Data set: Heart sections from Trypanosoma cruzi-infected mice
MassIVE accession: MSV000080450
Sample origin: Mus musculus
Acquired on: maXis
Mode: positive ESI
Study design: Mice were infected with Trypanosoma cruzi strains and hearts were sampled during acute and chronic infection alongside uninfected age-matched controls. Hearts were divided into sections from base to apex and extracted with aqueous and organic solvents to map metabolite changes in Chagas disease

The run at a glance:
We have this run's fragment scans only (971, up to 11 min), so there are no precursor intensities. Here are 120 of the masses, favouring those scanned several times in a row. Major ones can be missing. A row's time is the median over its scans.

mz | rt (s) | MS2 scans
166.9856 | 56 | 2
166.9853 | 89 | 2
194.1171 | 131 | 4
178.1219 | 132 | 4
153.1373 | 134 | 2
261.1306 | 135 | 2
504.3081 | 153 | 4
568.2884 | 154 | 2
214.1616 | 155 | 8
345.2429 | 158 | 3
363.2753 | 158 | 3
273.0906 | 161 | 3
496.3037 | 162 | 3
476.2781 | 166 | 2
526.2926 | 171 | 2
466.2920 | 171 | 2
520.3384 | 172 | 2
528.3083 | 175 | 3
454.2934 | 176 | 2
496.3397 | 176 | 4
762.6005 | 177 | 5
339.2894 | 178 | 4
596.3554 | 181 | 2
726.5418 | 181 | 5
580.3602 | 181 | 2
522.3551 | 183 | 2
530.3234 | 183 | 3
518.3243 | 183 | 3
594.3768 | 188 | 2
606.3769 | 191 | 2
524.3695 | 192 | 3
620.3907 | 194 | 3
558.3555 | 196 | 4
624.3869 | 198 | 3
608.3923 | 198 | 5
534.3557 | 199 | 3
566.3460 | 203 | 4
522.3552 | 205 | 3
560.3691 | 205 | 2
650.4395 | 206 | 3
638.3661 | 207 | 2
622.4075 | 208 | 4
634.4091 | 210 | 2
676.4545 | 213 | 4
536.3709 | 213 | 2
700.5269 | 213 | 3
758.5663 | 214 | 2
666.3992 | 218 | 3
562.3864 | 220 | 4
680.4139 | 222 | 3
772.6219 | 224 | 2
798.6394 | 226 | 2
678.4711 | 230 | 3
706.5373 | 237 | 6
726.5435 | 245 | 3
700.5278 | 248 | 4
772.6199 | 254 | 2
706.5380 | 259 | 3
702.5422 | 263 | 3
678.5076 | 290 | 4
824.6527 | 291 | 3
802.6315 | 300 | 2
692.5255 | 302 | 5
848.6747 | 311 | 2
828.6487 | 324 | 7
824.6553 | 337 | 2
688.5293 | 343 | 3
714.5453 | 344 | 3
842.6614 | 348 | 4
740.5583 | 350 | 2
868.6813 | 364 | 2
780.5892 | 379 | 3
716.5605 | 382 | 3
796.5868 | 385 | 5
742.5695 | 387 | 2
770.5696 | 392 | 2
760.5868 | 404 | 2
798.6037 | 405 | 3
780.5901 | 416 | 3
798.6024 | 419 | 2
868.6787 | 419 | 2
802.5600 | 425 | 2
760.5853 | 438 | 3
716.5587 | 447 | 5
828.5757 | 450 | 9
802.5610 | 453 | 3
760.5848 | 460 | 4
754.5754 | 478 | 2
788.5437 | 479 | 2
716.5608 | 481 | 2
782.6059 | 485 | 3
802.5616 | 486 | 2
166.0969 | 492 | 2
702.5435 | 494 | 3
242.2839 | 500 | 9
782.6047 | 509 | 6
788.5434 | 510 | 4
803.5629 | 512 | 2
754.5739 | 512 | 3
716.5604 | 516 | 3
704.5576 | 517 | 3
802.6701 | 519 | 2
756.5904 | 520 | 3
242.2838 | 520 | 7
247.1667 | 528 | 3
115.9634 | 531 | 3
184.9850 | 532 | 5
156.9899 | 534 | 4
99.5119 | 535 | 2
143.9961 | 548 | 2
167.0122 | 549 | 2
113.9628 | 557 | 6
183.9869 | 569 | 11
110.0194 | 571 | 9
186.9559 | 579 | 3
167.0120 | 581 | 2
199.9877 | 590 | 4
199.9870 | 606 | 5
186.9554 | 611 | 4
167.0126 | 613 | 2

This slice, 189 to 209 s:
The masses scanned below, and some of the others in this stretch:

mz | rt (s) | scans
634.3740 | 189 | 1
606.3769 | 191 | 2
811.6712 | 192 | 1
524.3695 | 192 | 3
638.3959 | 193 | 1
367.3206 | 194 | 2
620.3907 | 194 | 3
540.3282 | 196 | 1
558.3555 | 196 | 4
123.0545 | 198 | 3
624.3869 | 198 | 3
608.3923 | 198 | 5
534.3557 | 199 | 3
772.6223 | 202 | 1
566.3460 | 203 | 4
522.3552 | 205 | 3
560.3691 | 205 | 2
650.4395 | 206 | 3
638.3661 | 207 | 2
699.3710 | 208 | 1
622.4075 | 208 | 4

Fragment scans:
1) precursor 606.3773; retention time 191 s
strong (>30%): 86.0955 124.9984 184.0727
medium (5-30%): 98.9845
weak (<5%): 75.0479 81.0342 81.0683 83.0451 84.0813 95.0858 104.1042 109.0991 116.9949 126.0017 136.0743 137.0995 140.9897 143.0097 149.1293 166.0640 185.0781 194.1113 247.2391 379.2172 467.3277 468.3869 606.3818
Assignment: A weak lead: PC 22:2;O, C30H56NO9P, [M+H]+. Estimated probability 0.55.
Peak assignments:
  86.0955 C5H12N+
  98.9845 H4O4P+

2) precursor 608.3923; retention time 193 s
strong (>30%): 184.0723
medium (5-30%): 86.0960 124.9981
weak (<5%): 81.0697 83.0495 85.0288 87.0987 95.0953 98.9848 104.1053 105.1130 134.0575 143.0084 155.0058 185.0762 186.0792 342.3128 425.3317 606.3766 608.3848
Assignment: A weak lead: PC 22:1;O, C30H58NO9P, [M+H]+. Estimated probability 0.64.
Peak assignments:
  86.0960 C5H12N+
  608.3848 C30H59NO9P+ precursor

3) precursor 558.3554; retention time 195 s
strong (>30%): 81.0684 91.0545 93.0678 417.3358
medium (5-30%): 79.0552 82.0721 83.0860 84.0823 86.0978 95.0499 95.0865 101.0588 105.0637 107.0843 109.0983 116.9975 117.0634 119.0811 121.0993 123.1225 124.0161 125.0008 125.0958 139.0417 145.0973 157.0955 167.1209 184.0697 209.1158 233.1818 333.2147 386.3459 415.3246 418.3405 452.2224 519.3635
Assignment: Ion formula probably C29H53NO7P+. Estimated probability 0.65.
Peak assignments:
  81.0684 C6H9+
  83.0860 C6H11+
  91.0545 C7H7+
  101.0588 C5H9O2+
  107.0843 C8H11+
  121.0993 C9H13+
  125.0958 C8H13O+
  209.1158 C12H17O3+
  333.2147 C17H34O4P+
  417.3358 C27H45O3+ (loss of C2H8NO4P)

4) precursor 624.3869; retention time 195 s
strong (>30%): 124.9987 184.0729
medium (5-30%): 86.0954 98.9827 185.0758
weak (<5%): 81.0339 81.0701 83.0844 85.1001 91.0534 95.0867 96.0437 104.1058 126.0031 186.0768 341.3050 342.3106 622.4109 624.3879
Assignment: A weak lead: PC 22:1;O2, C30H58NO10P, [M+H]+. Estimated probability 0.93.
Peak assignments:
  86.0954 C5H12N+
  98.9827 H4O4P+
  624.3879 C30H59NO10P+ precursor

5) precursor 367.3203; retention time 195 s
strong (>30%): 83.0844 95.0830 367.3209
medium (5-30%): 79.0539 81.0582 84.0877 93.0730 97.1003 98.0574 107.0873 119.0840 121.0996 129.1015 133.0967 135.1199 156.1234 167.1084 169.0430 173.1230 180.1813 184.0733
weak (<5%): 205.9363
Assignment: Fragments with one fitting formula: 97.1003 C7H13+, 83.0844 C6H11+, 79.0539 C6H7+.

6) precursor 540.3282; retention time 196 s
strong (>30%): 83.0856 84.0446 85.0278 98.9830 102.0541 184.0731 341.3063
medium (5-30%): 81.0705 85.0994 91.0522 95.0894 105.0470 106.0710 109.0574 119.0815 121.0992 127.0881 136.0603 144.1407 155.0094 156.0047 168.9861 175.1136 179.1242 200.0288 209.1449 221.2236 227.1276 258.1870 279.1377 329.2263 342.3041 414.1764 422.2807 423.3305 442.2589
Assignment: Ion formula probably C25H51NO9P+. Estimated probability 0.58.
Chance of each structure for C25H50NO9P [M+H]+:
  CCCCCCCCCCCCCCCCCC(=O)OCC(O)COP(=O)(O)OCC(NC)C(=O)O, p=29%
  CCCCCCCCCCCCCCCCCC(=O)OCC(O)COP(=O)(O)OC(C)C(N)C(=O)O, p=18%
  CCCCCCCCCCCCCCCCCC(=O)OCC(O)COP(=O)(O)OCC(N)C(=O)OC, p=6%
  other, p=47%
Peak assignments:
  81.0705 C6H9+
  83.0856 C6H11+
  84.0446 C4H6NO+
  85.0278 C4H5O2+
  85.0994 C6H13+
  98.9830 H4O4P+
  102.0541 C4H8NO2+
  121.0992 C9H13+
  136.0603 C4H10NO4+
  155.0094 C3H8O5P+
  156.0047 C2H7NO5P+
  200.0288 C8H8O6+•
  221.2236 C16H29+
  227.1276 C12H19O4+
  279.1377 C19H19O2+
  341.3063 C24H39N+•
  422.2807 C24H41NO3P+

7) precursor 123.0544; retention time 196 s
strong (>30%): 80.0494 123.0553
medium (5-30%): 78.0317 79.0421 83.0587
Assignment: Tentatively Nicotinamide, NC(=O)c1cccnc1 (C6H6N2O, [M+H]+). Estimated probability 0.69. Likely class: Pyridines and derivatives.
Chance of each structure for C6H6N2O [M+H]+:
  Nicotinamide, NC(=O)c1cccnc1, p=69%
  other, p=31%
Peak assignments:
  79.0421 C5H5N+•
  80.0494 C5H6N+ (loss of HNCO)
  123.0553 C6H7N2O+ precursor

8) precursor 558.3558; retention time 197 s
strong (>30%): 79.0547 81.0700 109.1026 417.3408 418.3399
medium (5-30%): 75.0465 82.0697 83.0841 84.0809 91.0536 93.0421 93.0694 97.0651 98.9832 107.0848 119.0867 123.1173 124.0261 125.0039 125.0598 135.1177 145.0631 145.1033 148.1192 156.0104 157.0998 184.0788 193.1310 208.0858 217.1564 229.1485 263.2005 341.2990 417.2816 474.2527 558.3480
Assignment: Ion formula probably C29H53NO7P+. A better scan would help confirm this. Estimated probability 0.74.
Peak assignments:
  79.0547 C6H7+
  81.0700 C6H9+
  83.0841 C6H11+
  84.0809 C5H10N+
  91.0536 C7H7+
  93.0694 C7H9+
  97.0651 C6H9O+
  98.9832 H4O4P+
  107.0848 C8H11+
  125.0598 C7H9O2+
  145.0631 C10H9O+
  157.0998 C12H13+
  217.1564 C15H21O+
  263.2005 C17H27O2+
  418.3399 C23H49NO3P+ (loss of C6H4O4)
  558.3480 C29H53NO7P+ precursor

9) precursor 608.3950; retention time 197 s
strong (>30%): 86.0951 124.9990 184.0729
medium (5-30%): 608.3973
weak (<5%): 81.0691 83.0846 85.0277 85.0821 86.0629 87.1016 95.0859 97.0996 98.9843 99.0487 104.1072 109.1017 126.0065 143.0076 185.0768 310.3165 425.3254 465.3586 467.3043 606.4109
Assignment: A weak lead: PC 22:1;O, C30H58NO9P, [M+H]+. Estimated probability 0.64.
Peak assignments:
  81.0691 C6H9+
  86.0951 C5H12N+

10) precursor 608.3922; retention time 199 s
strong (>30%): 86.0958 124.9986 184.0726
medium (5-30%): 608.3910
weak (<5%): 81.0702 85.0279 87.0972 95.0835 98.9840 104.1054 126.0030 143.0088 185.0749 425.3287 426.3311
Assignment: A weak lead: PC 22:1;O, C30H58NO9P, [M+H]+. Estimated probability 0.65.
Peak assignments:
  86.0958 C5H12N+
  608.3910 C30H59NO9P+ precursor

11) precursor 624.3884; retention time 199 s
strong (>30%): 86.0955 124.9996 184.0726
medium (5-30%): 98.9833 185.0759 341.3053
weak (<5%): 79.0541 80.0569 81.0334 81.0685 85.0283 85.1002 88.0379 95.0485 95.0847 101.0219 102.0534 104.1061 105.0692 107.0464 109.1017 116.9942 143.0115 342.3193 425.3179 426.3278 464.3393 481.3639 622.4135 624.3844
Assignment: A weak lead: PC 22:1;O2, C30H58NO10P, [M+H]+. Estimated probability 0.91.
Peak assignments:
  86.0955 C5H12N+
  95.0847 C7H11+
  98.9833 H4O4P+
  624.3844 C30H59NO10P+ precursor

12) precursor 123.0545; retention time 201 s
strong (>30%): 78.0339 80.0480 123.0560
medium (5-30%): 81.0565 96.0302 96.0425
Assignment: Formula candidates: C6H7N2O+, score 0.76. Top candidate: [M+H]+ of C6H6N2O. If C6H7N2O+: fragment formulas: 96.0425 C5H6NO+, 80.0480 C5H6N+, 78.0339 C5H4N+. Losses from the precursor: HNCO to 80.0480, CH3NO to 78.0339.

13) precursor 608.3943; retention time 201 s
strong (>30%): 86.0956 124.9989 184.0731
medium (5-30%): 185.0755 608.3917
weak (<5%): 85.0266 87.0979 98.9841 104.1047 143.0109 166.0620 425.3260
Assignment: A weak lead: PC 22:1;O, C30H58NO9P, [M+H]+. Estimated probability 0.65.
Peak assignments:
  86.0956 C5H12N+
  608.3917 C30H59NO9P+ precursor

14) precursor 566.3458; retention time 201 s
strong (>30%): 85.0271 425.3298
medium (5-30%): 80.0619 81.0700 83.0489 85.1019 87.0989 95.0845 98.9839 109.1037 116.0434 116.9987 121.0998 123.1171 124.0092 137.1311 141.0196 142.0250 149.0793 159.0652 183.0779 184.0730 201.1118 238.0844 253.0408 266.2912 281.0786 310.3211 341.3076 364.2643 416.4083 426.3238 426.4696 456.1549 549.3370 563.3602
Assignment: Ion formula probably C27H53NO9P+. Estimated probability 0.85. Likely class: Glycerophospholipids. A better scan would help confirm this.
Peak assignments:
  81.0700 C6H9+
  83.0489 C5H7O+
  85.0271 C4H5O2+
  95.0845 C7H11+
  98.9839 H4O4P+
  121.0998 C9H13+
  123.1171 C9H15+
  137.1311 C10H17+
  142.0250 C2H9NO4P+
  149.0793 C6H13O4+
  159.0652 C7H11O4+
  201.1118 C10H17O4+
  238.0844 C15H12NO2+
  341.3076 C24H39N+•
  364.2643 C18H38NO6+

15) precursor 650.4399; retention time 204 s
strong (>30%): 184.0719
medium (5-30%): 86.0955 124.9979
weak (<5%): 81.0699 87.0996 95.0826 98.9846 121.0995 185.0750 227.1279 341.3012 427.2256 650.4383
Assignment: A weak lead: PC 25:1;O, C33H65NO9P, [M]+. Estimated probability 0.70.
Peak assignments:
  86.0955 C5H12N+
  650.4383 C33H65NO9P+ precursor

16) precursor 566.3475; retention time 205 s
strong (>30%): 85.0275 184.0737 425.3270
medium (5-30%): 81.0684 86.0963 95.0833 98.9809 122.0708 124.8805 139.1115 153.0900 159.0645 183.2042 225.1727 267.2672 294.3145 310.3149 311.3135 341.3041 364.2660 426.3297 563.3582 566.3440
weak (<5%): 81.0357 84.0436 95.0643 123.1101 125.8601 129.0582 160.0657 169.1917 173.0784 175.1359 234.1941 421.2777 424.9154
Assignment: Ion formula C27H53NO9P+; adduct and structure open.

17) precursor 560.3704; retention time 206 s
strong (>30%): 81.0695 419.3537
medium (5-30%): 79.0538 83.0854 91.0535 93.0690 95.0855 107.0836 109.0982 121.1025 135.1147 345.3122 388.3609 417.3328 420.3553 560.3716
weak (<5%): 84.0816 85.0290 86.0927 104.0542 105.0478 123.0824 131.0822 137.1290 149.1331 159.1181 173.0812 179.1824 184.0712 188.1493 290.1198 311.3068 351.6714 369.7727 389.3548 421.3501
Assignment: Ion formula C29H55NO7P+; adduct and structure open.

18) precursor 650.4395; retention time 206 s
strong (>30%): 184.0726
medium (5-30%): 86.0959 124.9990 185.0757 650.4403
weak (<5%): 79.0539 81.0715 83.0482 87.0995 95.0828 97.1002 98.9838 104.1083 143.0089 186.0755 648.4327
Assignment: A weak lead: PC 25:1;O, C33H65NO9P, [M]+. Estimated probability 0.70.
Peak assignments:
  86.0959 C5H12N+
  650.4403 C33H65NO9P+ precursor

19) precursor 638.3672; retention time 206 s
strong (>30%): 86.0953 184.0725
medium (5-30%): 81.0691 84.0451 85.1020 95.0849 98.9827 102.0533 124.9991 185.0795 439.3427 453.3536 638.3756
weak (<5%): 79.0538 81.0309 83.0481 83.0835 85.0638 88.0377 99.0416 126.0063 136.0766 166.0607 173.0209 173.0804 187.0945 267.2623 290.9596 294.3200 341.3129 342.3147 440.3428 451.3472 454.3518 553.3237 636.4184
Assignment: A weak lead: PS 24:1;O, C30H56NO11P, [M+H]+. Estimated probability 0.63.
Peak assignments:
  81.0691 C6H9+
  86.0953 C5H12N+
  95.0849 C7H11+
  98.9827 H4O4P+
  102.0533 C4H8NO2+
  439.3427 C29H45NO2+•
  453.3536 C27H49O5+ (loss of C3H8NO6P)

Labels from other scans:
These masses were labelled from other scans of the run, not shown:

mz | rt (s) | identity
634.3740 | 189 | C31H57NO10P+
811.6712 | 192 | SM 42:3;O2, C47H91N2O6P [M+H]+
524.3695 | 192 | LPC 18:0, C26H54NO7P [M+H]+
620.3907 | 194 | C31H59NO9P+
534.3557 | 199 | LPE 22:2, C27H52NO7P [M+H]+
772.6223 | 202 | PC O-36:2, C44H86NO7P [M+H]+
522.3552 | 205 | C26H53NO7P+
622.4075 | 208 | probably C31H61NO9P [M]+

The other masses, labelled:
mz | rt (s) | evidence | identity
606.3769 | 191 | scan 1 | tentatively PC 22:2;O, C30H56NO9P [M+H]+
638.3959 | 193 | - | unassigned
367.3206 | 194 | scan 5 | unassigned
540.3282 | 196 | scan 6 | tentatively C25H51NO9P+
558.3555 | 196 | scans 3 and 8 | tentatively C29H53NO7P+
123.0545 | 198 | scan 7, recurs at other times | tentatively Nicotinamide, C6H6N2O [M+H]+ (perhaps background, or a peak's tail)
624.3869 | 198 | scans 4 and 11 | tentatively PC 22:1;O2, C30H58NO10P [M+H]+
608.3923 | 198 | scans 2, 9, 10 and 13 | tentatively PC 22:1;O, C30H58NO9P [M+H]+
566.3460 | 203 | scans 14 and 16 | tentatively C27H53NO9P+
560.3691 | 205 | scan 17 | probably C29H55NO7P+
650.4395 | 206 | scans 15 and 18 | tentatively PC 25:1;O, C33H65NO9P [M]+
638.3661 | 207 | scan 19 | tentatively PS 24:1;O, C30H56NO11P [M+H]+
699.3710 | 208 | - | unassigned